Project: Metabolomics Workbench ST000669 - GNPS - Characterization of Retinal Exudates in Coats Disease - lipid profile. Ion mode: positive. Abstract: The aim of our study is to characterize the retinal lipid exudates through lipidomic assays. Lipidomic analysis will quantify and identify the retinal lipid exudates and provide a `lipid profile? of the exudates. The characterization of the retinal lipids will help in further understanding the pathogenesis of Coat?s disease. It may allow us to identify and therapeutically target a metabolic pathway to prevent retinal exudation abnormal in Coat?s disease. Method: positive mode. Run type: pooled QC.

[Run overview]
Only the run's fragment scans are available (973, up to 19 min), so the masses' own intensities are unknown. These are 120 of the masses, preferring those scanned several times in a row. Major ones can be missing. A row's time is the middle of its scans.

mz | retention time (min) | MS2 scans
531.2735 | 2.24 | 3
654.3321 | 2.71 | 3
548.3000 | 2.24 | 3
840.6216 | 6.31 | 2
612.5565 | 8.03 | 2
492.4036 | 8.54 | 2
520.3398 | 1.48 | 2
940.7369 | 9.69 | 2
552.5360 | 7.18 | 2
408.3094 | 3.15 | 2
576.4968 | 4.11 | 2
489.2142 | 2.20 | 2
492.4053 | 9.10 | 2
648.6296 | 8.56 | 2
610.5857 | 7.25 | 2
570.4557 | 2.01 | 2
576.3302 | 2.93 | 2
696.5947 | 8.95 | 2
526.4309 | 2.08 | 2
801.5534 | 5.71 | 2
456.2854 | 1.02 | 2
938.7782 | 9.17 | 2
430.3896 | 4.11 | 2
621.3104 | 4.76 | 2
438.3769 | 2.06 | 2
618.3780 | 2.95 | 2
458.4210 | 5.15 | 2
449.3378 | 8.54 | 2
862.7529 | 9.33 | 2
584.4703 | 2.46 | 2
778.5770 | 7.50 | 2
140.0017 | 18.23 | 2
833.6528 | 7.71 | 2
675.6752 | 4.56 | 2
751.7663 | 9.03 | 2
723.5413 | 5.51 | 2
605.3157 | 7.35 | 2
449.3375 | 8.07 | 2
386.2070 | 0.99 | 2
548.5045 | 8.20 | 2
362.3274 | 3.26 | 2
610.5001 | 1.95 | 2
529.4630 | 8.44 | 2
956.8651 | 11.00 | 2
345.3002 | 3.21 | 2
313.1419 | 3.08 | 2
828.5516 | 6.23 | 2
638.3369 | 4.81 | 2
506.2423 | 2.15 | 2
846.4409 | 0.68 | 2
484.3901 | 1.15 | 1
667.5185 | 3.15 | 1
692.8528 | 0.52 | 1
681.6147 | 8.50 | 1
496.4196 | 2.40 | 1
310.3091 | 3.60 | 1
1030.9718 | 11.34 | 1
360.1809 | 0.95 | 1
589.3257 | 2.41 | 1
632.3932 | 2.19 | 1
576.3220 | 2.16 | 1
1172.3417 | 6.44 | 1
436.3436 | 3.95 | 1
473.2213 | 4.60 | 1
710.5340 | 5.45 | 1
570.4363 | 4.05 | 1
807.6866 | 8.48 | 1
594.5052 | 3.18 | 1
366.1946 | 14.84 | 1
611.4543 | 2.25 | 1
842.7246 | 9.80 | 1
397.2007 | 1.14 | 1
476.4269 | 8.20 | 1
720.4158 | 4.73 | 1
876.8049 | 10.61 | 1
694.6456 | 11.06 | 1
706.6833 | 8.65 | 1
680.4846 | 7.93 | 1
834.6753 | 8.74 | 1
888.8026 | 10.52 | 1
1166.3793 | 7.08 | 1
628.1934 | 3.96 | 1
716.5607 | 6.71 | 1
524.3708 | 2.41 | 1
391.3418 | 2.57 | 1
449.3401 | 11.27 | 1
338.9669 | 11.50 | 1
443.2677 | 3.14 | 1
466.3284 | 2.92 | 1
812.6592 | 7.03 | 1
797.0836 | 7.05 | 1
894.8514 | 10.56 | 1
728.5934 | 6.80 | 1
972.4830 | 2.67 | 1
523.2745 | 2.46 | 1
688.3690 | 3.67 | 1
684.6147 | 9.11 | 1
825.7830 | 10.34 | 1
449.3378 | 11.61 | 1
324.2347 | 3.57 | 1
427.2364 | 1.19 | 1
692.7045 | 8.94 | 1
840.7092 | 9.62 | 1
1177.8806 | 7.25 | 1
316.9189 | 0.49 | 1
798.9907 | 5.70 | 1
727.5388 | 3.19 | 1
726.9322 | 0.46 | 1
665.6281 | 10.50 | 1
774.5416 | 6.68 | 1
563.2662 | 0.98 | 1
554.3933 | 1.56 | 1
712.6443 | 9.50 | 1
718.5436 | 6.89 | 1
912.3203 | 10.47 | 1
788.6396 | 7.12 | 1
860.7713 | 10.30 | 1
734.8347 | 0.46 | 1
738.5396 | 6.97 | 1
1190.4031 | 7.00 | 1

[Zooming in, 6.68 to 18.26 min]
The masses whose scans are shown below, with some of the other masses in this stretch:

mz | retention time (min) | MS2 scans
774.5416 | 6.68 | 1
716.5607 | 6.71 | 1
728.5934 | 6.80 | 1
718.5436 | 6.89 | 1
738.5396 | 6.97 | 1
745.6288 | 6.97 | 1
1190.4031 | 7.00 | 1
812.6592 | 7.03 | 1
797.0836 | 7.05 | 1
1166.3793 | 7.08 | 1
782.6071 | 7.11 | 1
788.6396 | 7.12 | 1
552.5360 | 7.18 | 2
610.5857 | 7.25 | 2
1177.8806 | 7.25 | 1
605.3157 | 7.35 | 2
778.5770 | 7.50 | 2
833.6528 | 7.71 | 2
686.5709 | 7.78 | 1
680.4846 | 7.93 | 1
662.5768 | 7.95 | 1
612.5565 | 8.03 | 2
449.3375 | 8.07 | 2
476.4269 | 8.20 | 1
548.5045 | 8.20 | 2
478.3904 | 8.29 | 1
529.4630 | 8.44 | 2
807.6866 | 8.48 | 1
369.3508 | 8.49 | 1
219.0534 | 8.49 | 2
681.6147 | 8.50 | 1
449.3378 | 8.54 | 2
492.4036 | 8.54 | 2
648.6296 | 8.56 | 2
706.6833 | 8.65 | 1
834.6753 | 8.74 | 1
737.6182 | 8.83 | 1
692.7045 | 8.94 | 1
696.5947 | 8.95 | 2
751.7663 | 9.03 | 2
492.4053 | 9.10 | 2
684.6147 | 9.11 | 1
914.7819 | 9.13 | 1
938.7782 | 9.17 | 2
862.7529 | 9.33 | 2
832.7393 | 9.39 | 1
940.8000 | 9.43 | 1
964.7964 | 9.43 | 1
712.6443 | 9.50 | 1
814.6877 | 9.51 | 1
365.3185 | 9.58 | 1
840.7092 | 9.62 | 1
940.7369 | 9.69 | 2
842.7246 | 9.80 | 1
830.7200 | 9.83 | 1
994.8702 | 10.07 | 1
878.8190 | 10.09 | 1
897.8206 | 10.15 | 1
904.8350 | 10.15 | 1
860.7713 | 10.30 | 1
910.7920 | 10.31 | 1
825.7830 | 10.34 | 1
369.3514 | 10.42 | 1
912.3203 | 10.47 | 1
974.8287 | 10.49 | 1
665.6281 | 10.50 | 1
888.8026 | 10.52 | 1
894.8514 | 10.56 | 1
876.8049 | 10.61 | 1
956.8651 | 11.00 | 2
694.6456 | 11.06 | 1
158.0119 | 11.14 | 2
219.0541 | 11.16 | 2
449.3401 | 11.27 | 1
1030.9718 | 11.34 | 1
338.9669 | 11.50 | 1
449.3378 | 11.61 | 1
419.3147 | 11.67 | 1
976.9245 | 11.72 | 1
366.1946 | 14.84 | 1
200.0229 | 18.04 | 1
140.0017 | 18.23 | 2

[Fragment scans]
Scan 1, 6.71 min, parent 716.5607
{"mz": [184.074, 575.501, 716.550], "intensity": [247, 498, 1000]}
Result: Likely formula C40H78NO7P ([M+H]+, ion C40H79NO7P+). (p = 0.81). Class: Glycerophospholipids.
Annotated peaks: 184.074 C5H15NO4P+; 575.501 C37H67O4+

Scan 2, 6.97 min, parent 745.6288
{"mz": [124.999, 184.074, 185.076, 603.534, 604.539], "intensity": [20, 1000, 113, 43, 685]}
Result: Likely formula C42H85N2O6P ([M+H]+, ion C42H86N2O6P+). (p = 0.75).
Annotated peaks: 184.074 C5H15NO4P+

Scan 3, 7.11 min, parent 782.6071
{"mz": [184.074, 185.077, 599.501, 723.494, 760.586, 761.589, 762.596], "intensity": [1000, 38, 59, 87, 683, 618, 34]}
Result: Best ion formula, uncertain: C45H85NO7P+.

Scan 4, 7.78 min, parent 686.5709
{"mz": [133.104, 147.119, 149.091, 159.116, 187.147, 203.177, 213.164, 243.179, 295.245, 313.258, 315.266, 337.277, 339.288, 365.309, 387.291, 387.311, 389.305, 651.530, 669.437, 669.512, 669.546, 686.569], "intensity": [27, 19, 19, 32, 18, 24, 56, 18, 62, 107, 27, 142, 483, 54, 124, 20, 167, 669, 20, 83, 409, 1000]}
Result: Composition C43H76NO5+; not identified further. (p = 1.00). Class: Glycerolipids.
Annotated peaks: 213.164 C16H21+; 337.277 C24H35N+•; 339.288 C21H39O3+; 387.291 C25H39O3+; 389.305 C25H41O3+; 669.546 C43H73O5+; 686.569 C43H76NO5+ (precursor)

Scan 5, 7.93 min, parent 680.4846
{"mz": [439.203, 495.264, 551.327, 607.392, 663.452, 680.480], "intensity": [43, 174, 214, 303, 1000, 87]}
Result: [M+NH4]+ of C42H63O4P; probably Tris(2,4-di-tert-butylphenyl)phosphate, CC(C)(C)c1ccc(OP(=O)(Oc2ccc(C(C)(C)C)cc2C(C)(C)C)Oc2ccc(C(C)(C)C)cc2C(C)(C)C)c(C(C)(C)C)c1 or a near isomer. (p = 0.78). Class: Organic phosphoric acids and derivatives.
Annotated peaks: 439.203 C26H32O4P+; 495.264 C30H40O4P+; 551.327 C34H48O4P+; 607.392 C38H56O4P+; 663.452 C42H64O4P+; 680.480 C42H67NO4P+ (precursor)
Ranked candidates for C42H63O4P [M+NH4]+: 0.49 Tris(2,4-di-tert-butylphenyl)phosphate, CC(C)(C)c1ccc(OP(=O)(Oc2ccc(C(C)(C)C)cc2C(C)(C)C)Oc2ccc(C(C)(C)C)cc2C(C)(C)C)c(C(C)(C)C)c1; 0.04 tris(3,5-ditert-butylphenyl) phosphate, CC(C)(C)c1cc(OP(=O)(Oc2cc(C(C)(C)C)cc(C(C)(C)C)c2)Oc2cc(C(C)(C)C)cc(C(C)(C)C)c2)cc(C(C)(C)C)c1; 0.47 something else

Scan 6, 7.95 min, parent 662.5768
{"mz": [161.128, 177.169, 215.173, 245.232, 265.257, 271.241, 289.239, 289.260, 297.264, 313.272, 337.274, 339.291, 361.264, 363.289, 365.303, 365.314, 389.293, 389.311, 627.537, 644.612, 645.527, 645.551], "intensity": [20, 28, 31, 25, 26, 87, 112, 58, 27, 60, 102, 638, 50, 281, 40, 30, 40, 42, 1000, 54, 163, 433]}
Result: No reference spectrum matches. Formula candidates: C38H80NO5S+, score 0.12. Neutral losses: NH3 to 645.551, H2O + NH3 to 627.537.

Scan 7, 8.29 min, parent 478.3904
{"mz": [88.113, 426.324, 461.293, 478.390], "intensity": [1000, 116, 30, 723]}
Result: Best ion formula, uncertain: C29H52NO4+. (p = 0.85). Class: Steroids and steroid derivatives.
Annotated peaks: 88.113 C5H14N+; 478.390 C29H52NO4+ (precursor)

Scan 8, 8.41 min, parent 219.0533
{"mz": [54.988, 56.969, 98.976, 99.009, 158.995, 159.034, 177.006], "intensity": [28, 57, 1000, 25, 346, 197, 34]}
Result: Likely metal adduct ion. (p = 0.60)

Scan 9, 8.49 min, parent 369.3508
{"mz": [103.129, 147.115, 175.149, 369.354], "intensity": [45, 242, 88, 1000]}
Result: Composition C27H45+; not identified further. Possibly formed in the source.

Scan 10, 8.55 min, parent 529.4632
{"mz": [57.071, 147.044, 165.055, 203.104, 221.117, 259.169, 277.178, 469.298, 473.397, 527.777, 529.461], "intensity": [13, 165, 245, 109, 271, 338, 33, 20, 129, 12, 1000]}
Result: Tentatively CCCCCCCCCCCCCCCCCCOC(=O)C=Cc1cc(C(C)(C)C)c(O)c(C(C)(C)C)c1 or a related isomer (C35H60O3, [M+H]+). (p = 0.67).
Annotated peaks: 147.044 C9H7O2+; 165.055 C9H9O3+; 221.117 C13H17O3+; 259.169 C17H23O2+; 473.397 C31H53O3+; 529.461 C35H61O3+ (precursor)

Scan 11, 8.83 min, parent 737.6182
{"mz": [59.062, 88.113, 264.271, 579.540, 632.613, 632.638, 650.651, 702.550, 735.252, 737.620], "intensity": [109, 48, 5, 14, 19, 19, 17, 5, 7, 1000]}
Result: Best ion formula, uncertain: C47H81N2O4+. Another ion of the same compound would help confirm this.

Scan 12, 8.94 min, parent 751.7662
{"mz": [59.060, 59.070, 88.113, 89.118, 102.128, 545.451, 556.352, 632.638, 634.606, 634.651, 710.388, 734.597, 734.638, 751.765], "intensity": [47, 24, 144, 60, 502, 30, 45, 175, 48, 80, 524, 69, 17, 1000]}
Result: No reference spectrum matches. No confident formula. By mass alone: 102.128 C6H16N+, 88.113 C5H14N+, 59.060 C2H7N2+.

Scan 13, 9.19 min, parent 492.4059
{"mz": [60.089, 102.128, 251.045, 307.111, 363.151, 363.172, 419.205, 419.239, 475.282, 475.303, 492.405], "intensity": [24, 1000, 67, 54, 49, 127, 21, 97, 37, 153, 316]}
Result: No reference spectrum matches. Formula candidates: C30H54NO4+, score 0.12. By mass alone: 102.128 C6H16N+.

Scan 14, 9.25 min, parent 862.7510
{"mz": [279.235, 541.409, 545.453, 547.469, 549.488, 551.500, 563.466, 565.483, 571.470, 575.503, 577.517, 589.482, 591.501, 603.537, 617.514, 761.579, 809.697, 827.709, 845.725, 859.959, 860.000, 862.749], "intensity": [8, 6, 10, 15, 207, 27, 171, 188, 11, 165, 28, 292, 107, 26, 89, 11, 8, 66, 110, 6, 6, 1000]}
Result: Likely formula C53H96O7 ([M+NH4]+, ion C53H100NO7+). (p = 0.98). Class: Glycerolipids.
Annotated peaks: 549.488 C35H65O4+; 551.500 C35H67O4+; 563.466 C35H63O5+; 565.483 C35H65O5+; 575.503 C37H67O4+; 577.517 C37H69O4+; 589.482 C37H65O5+; 591.501 C37H67O5+; 603.537 C39H71O4+; 617.514 C39H69O5+; 827.709 C53H95O6+; 845.725 C53H97O7+; 862.749 C53H100NO7+ (precursor)

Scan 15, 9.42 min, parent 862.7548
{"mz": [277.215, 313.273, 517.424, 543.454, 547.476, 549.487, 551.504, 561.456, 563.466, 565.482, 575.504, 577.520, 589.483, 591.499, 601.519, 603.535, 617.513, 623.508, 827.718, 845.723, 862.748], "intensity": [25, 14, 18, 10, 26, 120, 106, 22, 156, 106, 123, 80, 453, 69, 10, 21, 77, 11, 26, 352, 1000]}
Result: Likely formula C53H96O7 ([M+NH4]+, ion C53H100NO7+). (p = 0.98). Class: Glycerolipids.
Annotated peaks: 277.215 C18H29O2+; 549.487 C35H65O4+; 551.504 C35H67O4+; 563.466 C35H63O5+; 565.482 C35H65O5+; 575.504 C37H67O4+; 577.520 C37H69O4+; 589.483 C37H65O5+; 591.499 C37H67O5+; 603.535 C39H71O4+; 617.513 C39H69O5+; 827.718 C53H95O6+; 845.723 C53H97O7+; 862.748 C53H100NO7+ (precursor)

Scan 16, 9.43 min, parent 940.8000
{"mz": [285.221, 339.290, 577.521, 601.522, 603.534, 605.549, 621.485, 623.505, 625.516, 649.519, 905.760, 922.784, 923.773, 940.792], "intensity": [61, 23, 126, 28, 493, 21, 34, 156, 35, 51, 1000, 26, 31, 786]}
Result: Best ion formula, uncertain: C59H106NO7+.
Annotated peaks: 285.221 C20H29O+; 577.521 C37H69O4+; 603.534 C39H71O4+; 623.505 C41H67O4+; 905.760 C59H101O6+; 940.792 C59H106NO7+ (precursor)

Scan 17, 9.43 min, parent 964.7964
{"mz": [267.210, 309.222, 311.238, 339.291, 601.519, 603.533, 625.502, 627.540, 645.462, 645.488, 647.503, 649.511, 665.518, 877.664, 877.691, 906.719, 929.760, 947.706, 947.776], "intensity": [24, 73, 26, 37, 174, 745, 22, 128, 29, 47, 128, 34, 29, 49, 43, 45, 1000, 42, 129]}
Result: Best ion formula, uncertain: C61H106NO7+.
Annotated peaks: 309.222 C22H29O+; 601.519 C39H69O4+; 603.533 C39H71O4+; 647.503 C43H67O4+; 877.691 C56H93O7+; 906.719 C57H96NO7+; 929.760 C61H101O6+; 947.776 C61H103O7+

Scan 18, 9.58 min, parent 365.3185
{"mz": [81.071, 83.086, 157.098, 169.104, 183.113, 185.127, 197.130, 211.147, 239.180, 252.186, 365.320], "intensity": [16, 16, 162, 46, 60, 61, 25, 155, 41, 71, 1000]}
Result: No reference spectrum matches. Formula candidates: C25H42Na+, score 0.18. By mass alone: 83.086 C6H11+.

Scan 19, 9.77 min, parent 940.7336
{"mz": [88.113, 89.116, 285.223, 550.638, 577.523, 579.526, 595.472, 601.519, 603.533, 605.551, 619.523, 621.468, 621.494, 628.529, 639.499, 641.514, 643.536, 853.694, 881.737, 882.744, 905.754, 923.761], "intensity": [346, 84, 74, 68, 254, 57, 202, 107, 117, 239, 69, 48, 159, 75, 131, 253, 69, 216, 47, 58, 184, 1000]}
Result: Best ion formula, uncertain: C61H98NO6+. A better scan would help confirm this. (p = 0.83).
Annotated peaks: 285.223 C20H29O+; 577.523 C40H67NO+•; 595.472 C39H63O4+; 601.519 C39H69O4+; 603.533 C39H71O4+; 605.551 C39H73O4+; 619.523 C46H67+; 621.468 C44H61O2+; 628.529 C40H70NO4+; 639.499 C41H67O5+; 641.514 C41H69O5+; 853.694 C57H91NO4+•; 881.737 C60H97O4+

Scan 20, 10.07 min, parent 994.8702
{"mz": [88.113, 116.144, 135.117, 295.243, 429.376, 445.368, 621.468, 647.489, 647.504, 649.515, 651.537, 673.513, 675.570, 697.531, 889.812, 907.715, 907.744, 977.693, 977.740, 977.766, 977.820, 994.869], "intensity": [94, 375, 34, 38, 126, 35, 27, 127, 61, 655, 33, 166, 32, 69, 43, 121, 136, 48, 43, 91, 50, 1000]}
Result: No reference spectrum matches. No confident formula. By mass alone: 135.117 C10H15+, 88.113 C5H14N+.

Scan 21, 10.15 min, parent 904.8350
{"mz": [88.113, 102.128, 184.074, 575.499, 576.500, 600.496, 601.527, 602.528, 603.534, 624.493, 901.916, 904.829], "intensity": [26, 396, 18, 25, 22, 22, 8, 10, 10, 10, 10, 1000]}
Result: Best ion formula, uncertain: C57H110NO6+. (p = 0.86).
Annotated peaks: 576.500 C36H66NO4+; 904.829 C57H110NO6+ (precursor)

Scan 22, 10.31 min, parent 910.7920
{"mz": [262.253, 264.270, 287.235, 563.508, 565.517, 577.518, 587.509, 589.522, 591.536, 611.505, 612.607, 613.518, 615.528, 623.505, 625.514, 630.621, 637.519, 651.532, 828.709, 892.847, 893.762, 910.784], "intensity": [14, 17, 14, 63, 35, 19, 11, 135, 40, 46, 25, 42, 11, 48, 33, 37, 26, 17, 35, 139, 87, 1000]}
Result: Composition C58H104NO6+; not identified further. (p = 0.99). Class: Glycerolipids.
Annotated peaks: 262.253 C18H32N+; 264.270 C18H34N+; 563.508 C39H65NO+•; 565.517 C36H69O4+; 577.518 C37H69O4+; 591.536 C38H71O4+; 611.505 C40H67O4+; 612.607 C42H78NO+; 613.518 C40H69O4+; 623.505 C41H67O4+; 630.621 C42H80NO2+; 637.519 C42H69O4+; 651.532 C43H71O4+; 828.709 C52H94NO6+; 893.762 C58H101O6+; 910.784 C58H104NO6+ (precursor)

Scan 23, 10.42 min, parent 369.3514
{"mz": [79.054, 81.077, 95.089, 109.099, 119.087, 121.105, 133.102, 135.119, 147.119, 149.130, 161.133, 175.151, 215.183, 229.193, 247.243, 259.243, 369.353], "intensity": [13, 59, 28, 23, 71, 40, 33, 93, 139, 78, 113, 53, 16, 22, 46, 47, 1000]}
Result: Composition C27H45+; not identified further.

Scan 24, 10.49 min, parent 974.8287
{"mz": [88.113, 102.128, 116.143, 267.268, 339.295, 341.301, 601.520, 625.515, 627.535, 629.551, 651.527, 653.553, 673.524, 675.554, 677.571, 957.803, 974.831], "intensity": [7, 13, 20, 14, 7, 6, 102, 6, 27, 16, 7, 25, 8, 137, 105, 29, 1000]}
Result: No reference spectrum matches. No confident formula. Neutral losses: NH3 to 957.803. By mass alone: 116.143 C7H18N+, 102.128 C6H16N+.

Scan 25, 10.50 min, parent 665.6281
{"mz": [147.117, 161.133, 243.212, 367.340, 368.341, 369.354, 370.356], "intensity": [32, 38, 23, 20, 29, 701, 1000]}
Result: Composition C46H81O2+; not identified further.

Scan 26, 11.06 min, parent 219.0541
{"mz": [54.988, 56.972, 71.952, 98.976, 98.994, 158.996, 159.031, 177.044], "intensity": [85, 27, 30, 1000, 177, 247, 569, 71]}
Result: Likely metal adduct ion. (p = 0.60)

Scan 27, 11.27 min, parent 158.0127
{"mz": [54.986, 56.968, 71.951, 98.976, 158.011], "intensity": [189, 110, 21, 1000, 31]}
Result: Likely inorganic or metal-containing ion. (p = 0.80)

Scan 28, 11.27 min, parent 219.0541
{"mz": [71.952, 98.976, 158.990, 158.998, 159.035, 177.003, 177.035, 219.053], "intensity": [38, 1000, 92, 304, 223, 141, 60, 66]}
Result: Likely metal adduct ion. (p = 0.60)

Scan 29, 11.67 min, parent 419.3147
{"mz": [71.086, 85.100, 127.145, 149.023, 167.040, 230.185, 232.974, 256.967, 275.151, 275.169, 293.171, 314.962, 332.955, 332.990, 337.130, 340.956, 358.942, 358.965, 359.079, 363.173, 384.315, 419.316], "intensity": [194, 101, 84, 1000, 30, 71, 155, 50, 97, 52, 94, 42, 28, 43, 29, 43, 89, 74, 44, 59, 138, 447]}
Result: Likely formula C26H42O4 ([M+H]+, ion C26H43O4+). (p = 0.87). Class: Benzene and substituted derivatives.
Annotated peaks: 71.086 C5H11+; 149.023 C8H5O3+; 419.316 C26H43O4+ (precursor)
Ranked candidates for C26H42O4 [M+H]+: 0.11 Diisononyl phthalate, CC(C)CCCCCCOC(=O)c1ccccc1C(=O)OCCCCCCC(C)C; 0.04 Dinonyl phthalate, CCCCCCCCCOC(=O)c1ccccc1C(=O)OCCCCCCCCC; 0.04 CCCC(C)CC(C)COC(=O)c1ccccc1C(=O)OCCCC(C)CC(C)C; 0.04 Octyl decyl phthalate, CCCCCCCCCCOC(=O)c1ccccc1C(=O)OCCCCCCCC; 0.77 something else

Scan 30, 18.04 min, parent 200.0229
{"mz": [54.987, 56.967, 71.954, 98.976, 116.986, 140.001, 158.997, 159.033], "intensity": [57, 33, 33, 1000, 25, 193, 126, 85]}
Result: Probably not a sample metabolite as such: calcium adduct ion, CaC6H10NO4+. (p = 0.80)

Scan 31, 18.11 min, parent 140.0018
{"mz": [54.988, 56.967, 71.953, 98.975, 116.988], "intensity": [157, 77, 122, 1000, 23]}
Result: Likely inorganic or metal-containing ion. (p = 0.80)

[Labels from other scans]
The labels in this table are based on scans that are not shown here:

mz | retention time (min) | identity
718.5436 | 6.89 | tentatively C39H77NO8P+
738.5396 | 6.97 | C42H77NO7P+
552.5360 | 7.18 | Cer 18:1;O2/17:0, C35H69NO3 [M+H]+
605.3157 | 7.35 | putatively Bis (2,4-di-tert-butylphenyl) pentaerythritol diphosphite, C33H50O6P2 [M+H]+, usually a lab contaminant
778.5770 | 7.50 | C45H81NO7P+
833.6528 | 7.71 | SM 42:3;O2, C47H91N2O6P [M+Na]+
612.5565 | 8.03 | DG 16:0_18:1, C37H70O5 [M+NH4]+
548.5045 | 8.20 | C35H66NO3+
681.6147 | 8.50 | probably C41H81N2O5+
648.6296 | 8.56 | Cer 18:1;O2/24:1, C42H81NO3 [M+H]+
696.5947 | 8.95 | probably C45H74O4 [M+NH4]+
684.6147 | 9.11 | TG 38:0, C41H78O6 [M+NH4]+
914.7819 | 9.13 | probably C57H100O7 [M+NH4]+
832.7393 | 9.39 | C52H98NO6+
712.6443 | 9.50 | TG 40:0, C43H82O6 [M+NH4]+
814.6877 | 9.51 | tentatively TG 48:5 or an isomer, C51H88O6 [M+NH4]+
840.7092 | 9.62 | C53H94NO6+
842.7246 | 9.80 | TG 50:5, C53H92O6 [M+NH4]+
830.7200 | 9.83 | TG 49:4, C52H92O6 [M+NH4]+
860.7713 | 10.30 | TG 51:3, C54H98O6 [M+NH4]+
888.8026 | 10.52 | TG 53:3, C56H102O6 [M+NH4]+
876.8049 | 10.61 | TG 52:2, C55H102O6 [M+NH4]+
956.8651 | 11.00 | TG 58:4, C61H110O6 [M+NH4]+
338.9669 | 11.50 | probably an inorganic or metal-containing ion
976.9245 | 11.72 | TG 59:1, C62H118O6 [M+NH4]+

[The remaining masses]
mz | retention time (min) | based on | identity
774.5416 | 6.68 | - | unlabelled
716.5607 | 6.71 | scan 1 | probably C40H78NO7P [M+H]+
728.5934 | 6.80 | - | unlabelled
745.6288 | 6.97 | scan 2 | probably C42H85N2O6P [M+H]+
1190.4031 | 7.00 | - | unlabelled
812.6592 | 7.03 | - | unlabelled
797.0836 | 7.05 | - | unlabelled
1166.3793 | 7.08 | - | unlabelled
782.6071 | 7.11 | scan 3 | tentatively C45H85NO7P+
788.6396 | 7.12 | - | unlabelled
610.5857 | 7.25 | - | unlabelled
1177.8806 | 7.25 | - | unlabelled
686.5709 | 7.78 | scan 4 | C43H76NO5+
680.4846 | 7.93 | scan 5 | likely Tris(2,4-di-tert-butylphenyl)phosphate or an isomer, C42H63O4P [M+NH4]+, usually a lab contaminant
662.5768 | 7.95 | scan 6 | unlabelled
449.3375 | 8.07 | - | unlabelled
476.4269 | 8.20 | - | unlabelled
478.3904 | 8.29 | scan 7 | tentatively C29H52NO4+
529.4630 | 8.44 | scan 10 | tentatively CCCCCCCCCCCCCCCCCCOC(=O)C=Cc1cc(C(C)(C)C)c(O)c(C(C)(C)C)c1 or an isomer, C35H60O3 [M+H]+, usually a lab contaminant
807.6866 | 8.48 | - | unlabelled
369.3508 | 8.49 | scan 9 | probably C27H45+
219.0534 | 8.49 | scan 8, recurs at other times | probably a metal adduct ion (perhaps background, or a peak's tail)
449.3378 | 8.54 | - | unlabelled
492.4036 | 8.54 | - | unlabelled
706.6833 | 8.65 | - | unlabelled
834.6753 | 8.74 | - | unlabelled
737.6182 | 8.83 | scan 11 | tentatively C47H81N2O4+
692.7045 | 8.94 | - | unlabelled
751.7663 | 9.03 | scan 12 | unlabelled
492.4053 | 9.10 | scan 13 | unlabelled
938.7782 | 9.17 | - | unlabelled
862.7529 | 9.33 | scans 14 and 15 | probably C53H96O7 [M+NH4]+
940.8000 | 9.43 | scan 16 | tentatively C59H106NO7+
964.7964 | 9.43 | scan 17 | tentatively C61H106NO7+
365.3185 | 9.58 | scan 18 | unlabelled
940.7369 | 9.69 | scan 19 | tentatively C61H98NO6+
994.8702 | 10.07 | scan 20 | unlabelled
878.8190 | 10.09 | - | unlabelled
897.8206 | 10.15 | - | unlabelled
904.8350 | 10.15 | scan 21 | tentatively C57H110NO6+
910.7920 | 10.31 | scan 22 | C58H104NO6+
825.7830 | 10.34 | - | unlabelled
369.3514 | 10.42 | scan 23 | probably C27H45+
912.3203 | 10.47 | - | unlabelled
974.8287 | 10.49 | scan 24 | unlabelled
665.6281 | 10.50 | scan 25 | probably C46H81O2+
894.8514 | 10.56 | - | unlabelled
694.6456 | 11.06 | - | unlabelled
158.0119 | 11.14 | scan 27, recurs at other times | probably an inorganic or metal-containing ion (perhaps background, or a peak's tail)
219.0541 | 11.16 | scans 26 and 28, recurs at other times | probably a metal adduct ion (perhaps background, or a peak's tail)
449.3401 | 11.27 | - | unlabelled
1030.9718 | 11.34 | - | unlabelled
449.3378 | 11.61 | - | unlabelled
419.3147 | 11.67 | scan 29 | probably C26H42O4 [M+H]+
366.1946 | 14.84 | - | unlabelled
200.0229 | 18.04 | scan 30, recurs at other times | probably a calcium adduct ion (perhaps background, or a peak's tail)
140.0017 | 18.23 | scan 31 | probably an inorganic or metal-containing ion